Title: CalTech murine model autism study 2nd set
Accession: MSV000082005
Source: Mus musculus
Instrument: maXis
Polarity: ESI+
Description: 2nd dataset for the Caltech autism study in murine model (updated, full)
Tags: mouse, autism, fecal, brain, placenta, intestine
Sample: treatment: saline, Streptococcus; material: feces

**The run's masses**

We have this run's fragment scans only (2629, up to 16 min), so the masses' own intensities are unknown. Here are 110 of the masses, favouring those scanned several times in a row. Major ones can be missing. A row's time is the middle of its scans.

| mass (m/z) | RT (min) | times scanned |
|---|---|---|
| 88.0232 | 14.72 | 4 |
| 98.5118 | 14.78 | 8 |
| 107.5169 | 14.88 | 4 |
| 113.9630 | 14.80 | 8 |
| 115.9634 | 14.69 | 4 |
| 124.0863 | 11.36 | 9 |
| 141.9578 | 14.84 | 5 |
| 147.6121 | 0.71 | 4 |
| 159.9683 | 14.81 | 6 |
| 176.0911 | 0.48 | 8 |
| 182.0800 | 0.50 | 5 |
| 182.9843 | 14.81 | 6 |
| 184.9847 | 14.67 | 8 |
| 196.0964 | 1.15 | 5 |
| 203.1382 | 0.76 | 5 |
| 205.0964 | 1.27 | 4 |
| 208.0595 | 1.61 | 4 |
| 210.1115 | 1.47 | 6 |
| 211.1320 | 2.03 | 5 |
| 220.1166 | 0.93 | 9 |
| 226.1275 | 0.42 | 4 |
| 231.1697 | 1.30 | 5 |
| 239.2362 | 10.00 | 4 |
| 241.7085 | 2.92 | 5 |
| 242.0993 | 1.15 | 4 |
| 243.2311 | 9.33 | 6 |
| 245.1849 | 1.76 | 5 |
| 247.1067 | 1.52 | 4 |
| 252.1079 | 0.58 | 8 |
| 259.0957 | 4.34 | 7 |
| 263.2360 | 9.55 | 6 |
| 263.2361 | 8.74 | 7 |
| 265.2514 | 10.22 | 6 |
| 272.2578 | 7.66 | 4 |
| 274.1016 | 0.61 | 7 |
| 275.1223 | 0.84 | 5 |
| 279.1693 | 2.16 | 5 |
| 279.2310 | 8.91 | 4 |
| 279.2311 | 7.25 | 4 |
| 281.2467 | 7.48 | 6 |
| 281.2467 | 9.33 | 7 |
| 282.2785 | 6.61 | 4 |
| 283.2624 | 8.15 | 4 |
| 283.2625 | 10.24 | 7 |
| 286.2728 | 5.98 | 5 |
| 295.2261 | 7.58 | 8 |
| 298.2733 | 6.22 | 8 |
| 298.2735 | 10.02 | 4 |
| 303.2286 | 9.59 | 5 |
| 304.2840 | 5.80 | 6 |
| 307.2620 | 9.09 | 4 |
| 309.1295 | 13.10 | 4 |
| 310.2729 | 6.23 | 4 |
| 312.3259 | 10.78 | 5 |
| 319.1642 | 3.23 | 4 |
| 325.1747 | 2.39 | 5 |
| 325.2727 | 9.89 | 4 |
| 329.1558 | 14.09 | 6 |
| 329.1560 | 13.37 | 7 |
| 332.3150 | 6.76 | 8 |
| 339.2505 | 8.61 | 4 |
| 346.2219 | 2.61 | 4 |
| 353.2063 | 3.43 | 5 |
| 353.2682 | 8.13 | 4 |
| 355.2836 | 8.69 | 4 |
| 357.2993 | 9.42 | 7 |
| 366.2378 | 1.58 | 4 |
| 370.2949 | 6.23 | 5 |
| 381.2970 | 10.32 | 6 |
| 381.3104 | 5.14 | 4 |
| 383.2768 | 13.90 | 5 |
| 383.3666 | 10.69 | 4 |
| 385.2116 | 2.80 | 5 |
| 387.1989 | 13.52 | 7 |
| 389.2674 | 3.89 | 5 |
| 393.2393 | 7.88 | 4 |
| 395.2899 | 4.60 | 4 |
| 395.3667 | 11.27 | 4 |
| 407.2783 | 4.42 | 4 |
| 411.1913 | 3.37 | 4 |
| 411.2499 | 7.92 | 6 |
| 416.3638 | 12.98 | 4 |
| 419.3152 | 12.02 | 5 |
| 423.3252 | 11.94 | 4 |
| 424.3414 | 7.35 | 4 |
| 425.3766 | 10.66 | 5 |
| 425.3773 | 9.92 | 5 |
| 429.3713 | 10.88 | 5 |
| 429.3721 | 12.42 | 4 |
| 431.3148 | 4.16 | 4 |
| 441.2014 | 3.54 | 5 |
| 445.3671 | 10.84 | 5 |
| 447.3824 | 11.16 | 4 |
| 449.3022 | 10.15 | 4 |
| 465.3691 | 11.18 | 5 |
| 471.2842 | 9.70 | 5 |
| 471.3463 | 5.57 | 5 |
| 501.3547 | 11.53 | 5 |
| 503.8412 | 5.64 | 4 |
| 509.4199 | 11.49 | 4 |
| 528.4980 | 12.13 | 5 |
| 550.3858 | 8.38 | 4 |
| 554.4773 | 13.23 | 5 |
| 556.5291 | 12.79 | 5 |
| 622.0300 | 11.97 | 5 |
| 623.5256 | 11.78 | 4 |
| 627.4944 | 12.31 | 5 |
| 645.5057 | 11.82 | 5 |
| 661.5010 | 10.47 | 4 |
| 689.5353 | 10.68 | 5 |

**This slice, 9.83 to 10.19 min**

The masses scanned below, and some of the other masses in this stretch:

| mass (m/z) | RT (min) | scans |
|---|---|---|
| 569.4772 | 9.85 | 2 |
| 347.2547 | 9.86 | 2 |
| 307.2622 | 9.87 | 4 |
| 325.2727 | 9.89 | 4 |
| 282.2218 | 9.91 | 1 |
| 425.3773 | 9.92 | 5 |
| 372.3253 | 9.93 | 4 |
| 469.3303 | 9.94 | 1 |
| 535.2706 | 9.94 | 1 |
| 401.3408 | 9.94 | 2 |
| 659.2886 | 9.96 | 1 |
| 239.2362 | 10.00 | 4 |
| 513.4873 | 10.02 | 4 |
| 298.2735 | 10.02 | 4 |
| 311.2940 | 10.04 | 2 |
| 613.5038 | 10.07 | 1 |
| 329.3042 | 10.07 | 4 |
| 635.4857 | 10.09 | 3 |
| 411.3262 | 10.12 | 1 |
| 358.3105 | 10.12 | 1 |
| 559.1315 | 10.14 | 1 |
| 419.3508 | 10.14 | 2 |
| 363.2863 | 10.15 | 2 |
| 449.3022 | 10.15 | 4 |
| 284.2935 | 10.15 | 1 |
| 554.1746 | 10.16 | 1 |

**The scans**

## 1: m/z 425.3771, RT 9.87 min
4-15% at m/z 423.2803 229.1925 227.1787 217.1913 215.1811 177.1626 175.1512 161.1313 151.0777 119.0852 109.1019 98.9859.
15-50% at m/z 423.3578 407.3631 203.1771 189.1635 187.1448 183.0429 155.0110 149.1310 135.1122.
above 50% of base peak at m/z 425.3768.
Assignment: Fragments: 227.1787 C17H23+, 189.1635 C14H21+, 149.1310 C11H17+. Ion formula C30H49O+; adduct and structure open.

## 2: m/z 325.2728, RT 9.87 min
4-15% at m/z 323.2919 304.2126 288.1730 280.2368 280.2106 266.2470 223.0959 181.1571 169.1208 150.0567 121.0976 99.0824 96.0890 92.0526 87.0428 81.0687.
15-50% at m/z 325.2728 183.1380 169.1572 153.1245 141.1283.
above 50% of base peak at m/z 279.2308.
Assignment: Assigned ions: 279.2308 C18H31O2+, 183.1380 C11H19O2+, 169.1572 C11H21O+. Tentative composition C20H37O3+.

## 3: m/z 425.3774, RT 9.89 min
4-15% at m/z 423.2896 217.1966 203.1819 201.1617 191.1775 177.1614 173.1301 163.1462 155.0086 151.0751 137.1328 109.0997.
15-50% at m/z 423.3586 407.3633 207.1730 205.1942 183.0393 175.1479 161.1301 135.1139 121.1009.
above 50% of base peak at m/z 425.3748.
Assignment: Assigned product ions: 205.1942 C15H25+, 175.1479 C13H19+, 121.1009 C9H13+. Ion formula C30H49O+; adduct and structure open.

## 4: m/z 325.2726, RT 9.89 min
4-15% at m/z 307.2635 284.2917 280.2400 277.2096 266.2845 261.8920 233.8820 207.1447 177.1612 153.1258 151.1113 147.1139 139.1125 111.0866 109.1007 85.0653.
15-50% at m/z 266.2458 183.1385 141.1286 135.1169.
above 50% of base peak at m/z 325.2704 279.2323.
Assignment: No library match. No confident formula. Fragments with one fitting formula: 151.1113 C10H15O+, 135.1169 C10H15+, 109.1007 C8H13+, 85.0653 C5H9O+.

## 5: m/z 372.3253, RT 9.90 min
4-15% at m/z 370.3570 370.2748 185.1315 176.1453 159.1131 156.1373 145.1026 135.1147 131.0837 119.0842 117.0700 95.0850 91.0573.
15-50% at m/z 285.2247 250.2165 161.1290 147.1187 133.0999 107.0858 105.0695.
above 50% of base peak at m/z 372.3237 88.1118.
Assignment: Assigned product ions: 250.2165 C16H28NO+, 133.0999 C10H13+, 119.0842 C9H11+, 107.0858 C8H11+, 105.0695 C8H9+, 88.1118 C5H14N+. [M+H]+ of C25H41NO; probably amylamine-C20:5, CCC=CCC=CCC=CCC=CCC=CCCCC(=O)NCCCCC or a near isomer.

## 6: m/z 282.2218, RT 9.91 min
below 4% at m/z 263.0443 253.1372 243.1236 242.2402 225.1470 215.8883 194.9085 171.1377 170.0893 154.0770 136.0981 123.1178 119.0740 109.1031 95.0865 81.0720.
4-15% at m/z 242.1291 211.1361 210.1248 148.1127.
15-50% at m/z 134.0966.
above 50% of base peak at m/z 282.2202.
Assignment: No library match. No confident formula. Fragments with one fitting formula: 134.0966 C9H12N+.

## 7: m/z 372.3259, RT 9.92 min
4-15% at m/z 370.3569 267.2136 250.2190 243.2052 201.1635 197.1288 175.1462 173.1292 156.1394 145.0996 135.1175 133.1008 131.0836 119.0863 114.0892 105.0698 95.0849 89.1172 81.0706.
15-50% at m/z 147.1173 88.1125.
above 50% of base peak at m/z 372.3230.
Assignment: Assigned product ions: 201.1635 C15H21+, 88.1125 C5H14N+. [M+H]+ of C25H41NO; a weak lead is amylamine-C20:5, CCC=CCC=CCC=CCC=CCC=CCCCC(=O)NCCCCC or something close to it.

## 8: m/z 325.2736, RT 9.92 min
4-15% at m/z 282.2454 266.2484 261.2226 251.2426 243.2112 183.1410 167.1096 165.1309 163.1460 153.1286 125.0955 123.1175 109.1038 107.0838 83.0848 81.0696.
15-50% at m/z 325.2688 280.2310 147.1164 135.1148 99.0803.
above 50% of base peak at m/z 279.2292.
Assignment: Ion formula C20H37O3+; adduct and structure open. A better scan would help confirm this.

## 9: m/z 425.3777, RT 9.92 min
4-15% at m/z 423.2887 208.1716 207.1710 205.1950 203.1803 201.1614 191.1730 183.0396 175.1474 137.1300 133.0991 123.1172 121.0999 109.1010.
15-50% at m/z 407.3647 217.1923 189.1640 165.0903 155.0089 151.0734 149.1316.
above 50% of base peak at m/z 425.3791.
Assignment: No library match. No confident formula. Fragments with one fitting formula: 149.1316 C11H17+, 109.1010 C8H13+.

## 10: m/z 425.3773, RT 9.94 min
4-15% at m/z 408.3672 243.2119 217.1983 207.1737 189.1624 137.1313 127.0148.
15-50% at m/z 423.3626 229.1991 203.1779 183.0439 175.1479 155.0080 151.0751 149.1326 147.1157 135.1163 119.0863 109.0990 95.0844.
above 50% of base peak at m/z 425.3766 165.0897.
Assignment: Assigned product ions: 203.1779 C15H23+, 175.1479 C13H19+, 149.1326 C11H17+, 147.1157 C11H15+, 135.1163 C10H15+, 95.0844 C7H11+. Tentative composition C30H49O+.

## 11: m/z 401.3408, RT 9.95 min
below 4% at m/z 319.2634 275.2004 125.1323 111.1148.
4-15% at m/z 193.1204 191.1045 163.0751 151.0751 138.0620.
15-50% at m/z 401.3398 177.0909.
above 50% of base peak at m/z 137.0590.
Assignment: Ion formula C27H45O2+; adduct and structure open.

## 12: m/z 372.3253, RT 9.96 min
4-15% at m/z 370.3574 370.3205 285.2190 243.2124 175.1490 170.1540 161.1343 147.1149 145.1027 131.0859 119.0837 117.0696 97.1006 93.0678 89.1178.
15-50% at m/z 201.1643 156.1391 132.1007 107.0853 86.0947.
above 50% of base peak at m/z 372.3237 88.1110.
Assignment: Ion formula C25H42NO+; adduct and structure open.

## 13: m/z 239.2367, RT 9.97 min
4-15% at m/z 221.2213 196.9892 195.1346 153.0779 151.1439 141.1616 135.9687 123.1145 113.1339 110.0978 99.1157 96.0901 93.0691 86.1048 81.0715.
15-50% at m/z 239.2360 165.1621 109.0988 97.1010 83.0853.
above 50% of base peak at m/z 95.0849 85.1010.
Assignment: Ion C16H31O+, likely [M+H-H2O]+ of C16H32O2; structure open. A better scan would help confirm this.
Chance of each structure for C16H32O2 [M+H-H2O]+:
- Palmitic acid, CCCCCCCCCCCCCCCC(=O)O (0.42)
- 2,3-dimethyltetradecanoic acid, CCCCCCCCCCCC(C)C(C)C(=O)O (0.03)
- none of these (0.55)

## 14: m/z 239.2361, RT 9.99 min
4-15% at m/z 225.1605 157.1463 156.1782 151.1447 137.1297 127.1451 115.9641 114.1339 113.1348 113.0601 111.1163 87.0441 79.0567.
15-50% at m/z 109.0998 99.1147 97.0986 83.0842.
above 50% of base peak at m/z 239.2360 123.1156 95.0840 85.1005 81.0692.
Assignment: Ion C16H31O+, likely [M+H-H2O]+ of C16H32O2; structure open. A better scan would help confirm this.
Chance of each structure for C16H32O2 [M+H-H2O]+:
- Palmitic acid, CCCCCCCCCCCCCCCC(=O)O (0.42)
- 2,3-dimethyltetradecanoic acid, CCCCCCCCCCCC(C)C(C)C(=O)O (0.03)
- none of these (0.55)

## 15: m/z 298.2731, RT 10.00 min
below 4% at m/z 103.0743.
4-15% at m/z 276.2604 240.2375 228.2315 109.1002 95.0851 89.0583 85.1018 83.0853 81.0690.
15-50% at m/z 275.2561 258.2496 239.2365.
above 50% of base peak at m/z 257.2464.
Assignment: Peaks explained: 257.2464 C16H33O2+, 239.2365 C16H31O+. Ion formula C18H36NO2+; adduct and structure open.

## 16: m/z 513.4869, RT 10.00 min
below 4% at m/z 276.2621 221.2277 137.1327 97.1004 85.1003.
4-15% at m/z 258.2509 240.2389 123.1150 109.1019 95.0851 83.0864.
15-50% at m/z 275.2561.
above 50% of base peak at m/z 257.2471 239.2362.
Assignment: Comes out with scan 13, and the two masses fit one molecule, C16H32O2, as [M+H-H2O]+ there and [2M+H]+ here. So this ion is probably C32H65O4+.

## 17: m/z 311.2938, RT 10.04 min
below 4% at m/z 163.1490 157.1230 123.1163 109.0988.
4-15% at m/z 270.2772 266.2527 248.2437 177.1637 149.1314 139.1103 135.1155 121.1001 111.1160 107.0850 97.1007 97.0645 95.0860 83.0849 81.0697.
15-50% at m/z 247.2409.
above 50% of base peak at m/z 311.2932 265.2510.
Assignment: Peaks explained: 265.2510 C18H33O+, 247.2409 C18H31+, 135.1155 C10H15+, 97.1007 C7H13+. Ion formula C20H39O2+; adduct and structure open.

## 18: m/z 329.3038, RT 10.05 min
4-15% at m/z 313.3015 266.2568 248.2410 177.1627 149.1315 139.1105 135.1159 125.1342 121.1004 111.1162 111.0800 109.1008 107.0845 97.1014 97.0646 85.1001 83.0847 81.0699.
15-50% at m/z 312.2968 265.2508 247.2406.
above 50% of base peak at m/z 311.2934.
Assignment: Fragments: 311.2934 C20H39O2+, 265.2508 C18H33O+, 247.2406 C18H31+, 135.1159 C10H15+. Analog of Methyl 12-hydroxyoctadecanoate (CCCCCCC(O)CCCCCCCCCCC(=O)OC); mass difference +14.0157, +CH2. That gives C20H40O3 ([M+H]+). Probably one more CH2 (methylated form or homolog); the site is not known. The scaffold is a hypothesis.

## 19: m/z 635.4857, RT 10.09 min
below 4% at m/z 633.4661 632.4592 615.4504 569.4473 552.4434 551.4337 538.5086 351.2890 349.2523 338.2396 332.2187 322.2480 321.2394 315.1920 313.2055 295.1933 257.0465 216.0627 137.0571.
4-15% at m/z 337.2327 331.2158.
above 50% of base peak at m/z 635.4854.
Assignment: Ion formula C36H68NaO7+; adduct and structure open. Another ion of the same compound would help confirm this.

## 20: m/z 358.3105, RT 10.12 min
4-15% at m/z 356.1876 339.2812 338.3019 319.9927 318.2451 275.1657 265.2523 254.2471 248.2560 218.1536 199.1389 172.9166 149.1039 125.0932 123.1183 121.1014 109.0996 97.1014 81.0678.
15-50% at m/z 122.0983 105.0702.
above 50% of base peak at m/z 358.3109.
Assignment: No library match. No confident formula. Fragments with one fitting formula: 121.1014 C9H13+, 105.0702 C8H9+, 97.1014 C7H13+.

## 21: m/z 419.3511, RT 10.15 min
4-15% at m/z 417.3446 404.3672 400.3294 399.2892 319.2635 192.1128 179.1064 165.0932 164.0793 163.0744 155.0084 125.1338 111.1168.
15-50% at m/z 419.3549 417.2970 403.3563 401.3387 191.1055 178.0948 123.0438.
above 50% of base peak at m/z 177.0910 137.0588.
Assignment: Fragment formulas: 177.0910 C11H13O2+, 137.0588 C8H9O2+. Ion formula C27H47O3+; adduct and structure open.

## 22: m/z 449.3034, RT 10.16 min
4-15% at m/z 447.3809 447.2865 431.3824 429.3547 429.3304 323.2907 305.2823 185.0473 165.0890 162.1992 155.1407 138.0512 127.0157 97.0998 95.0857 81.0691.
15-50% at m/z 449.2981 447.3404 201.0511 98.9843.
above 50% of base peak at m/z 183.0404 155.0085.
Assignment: Peaks explained: 201.0511 C5H14O6P+, 183.0404 C5H12O5P+, 98.9843 H4O4P+. Tentative composition C23H46O6P+.
Chance of each structure for C23H45O6P [M+H]+:
- CCCCCC=CCC=CCCCCCCCCOCC(O)COP(=O)(O)OCC (in silico) (0.10)
- CCCCCCCCC=CCCCCCCCC1OCC(COP(=O)(OC)OC)O1 (0.05)
- none of these (0.85)

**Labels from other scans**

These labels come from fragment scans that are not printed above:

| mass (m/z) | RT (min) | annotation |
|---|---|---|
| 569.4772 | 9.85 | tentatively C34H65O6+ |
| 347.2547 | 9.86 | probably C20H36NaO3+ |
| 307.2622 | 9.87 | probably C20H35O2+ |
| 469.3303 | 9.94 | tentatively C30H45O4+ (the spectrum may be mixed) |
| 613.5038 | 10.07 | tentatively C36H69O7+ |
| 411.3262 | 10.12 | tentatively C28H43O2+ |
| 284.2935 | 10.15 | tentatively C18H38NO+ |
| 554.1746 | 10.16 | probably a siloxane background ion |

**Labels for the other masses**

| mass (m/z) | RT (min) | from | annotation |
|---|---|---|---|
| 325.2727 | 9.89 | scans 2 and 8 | tentatively C20H37O3+ |
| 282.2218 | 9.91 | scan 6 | unknown |
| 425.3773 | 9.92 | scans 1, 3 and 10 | probably C30H49O+ |
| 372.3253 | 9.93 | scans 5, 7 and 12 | likely amylamine-C20:5 or an isomer, C25H41NO [M+H]+ |
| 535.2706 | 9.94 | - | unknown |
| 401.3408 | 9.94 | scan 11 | C27H45O2+ |
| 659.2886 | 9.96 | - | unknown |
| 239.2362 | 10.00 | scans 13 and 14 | probably C16H32O2 [M+H-H2O]+ |
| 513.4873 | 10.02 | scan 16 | C32H65O4+ |
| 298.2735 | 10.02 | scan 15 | C18H36NO2+ |
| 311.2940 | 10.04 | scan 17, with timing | probably [M+H-H2O]+ of the molecule that gives 329.3042 (C20H40O3) |
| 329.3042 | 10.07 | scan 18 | probably C20H40O3 [M+H]+ |
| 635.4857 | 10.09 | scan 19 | probably C36H68NaO7+ |
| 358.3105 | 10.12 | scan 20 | unknown |
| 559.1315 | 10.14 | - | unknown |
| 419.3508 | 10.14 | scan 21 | C27H47O3+ |
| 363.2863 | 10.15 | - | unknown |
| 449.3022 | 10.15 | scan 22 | tentatively C23H46O6P+ |

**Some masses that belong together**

- At 10.07 min, 2 masses probably come from one molecule, C20H40O3: 329.3042 [M+H]+ and 311.2940 [M+H-H2O]+.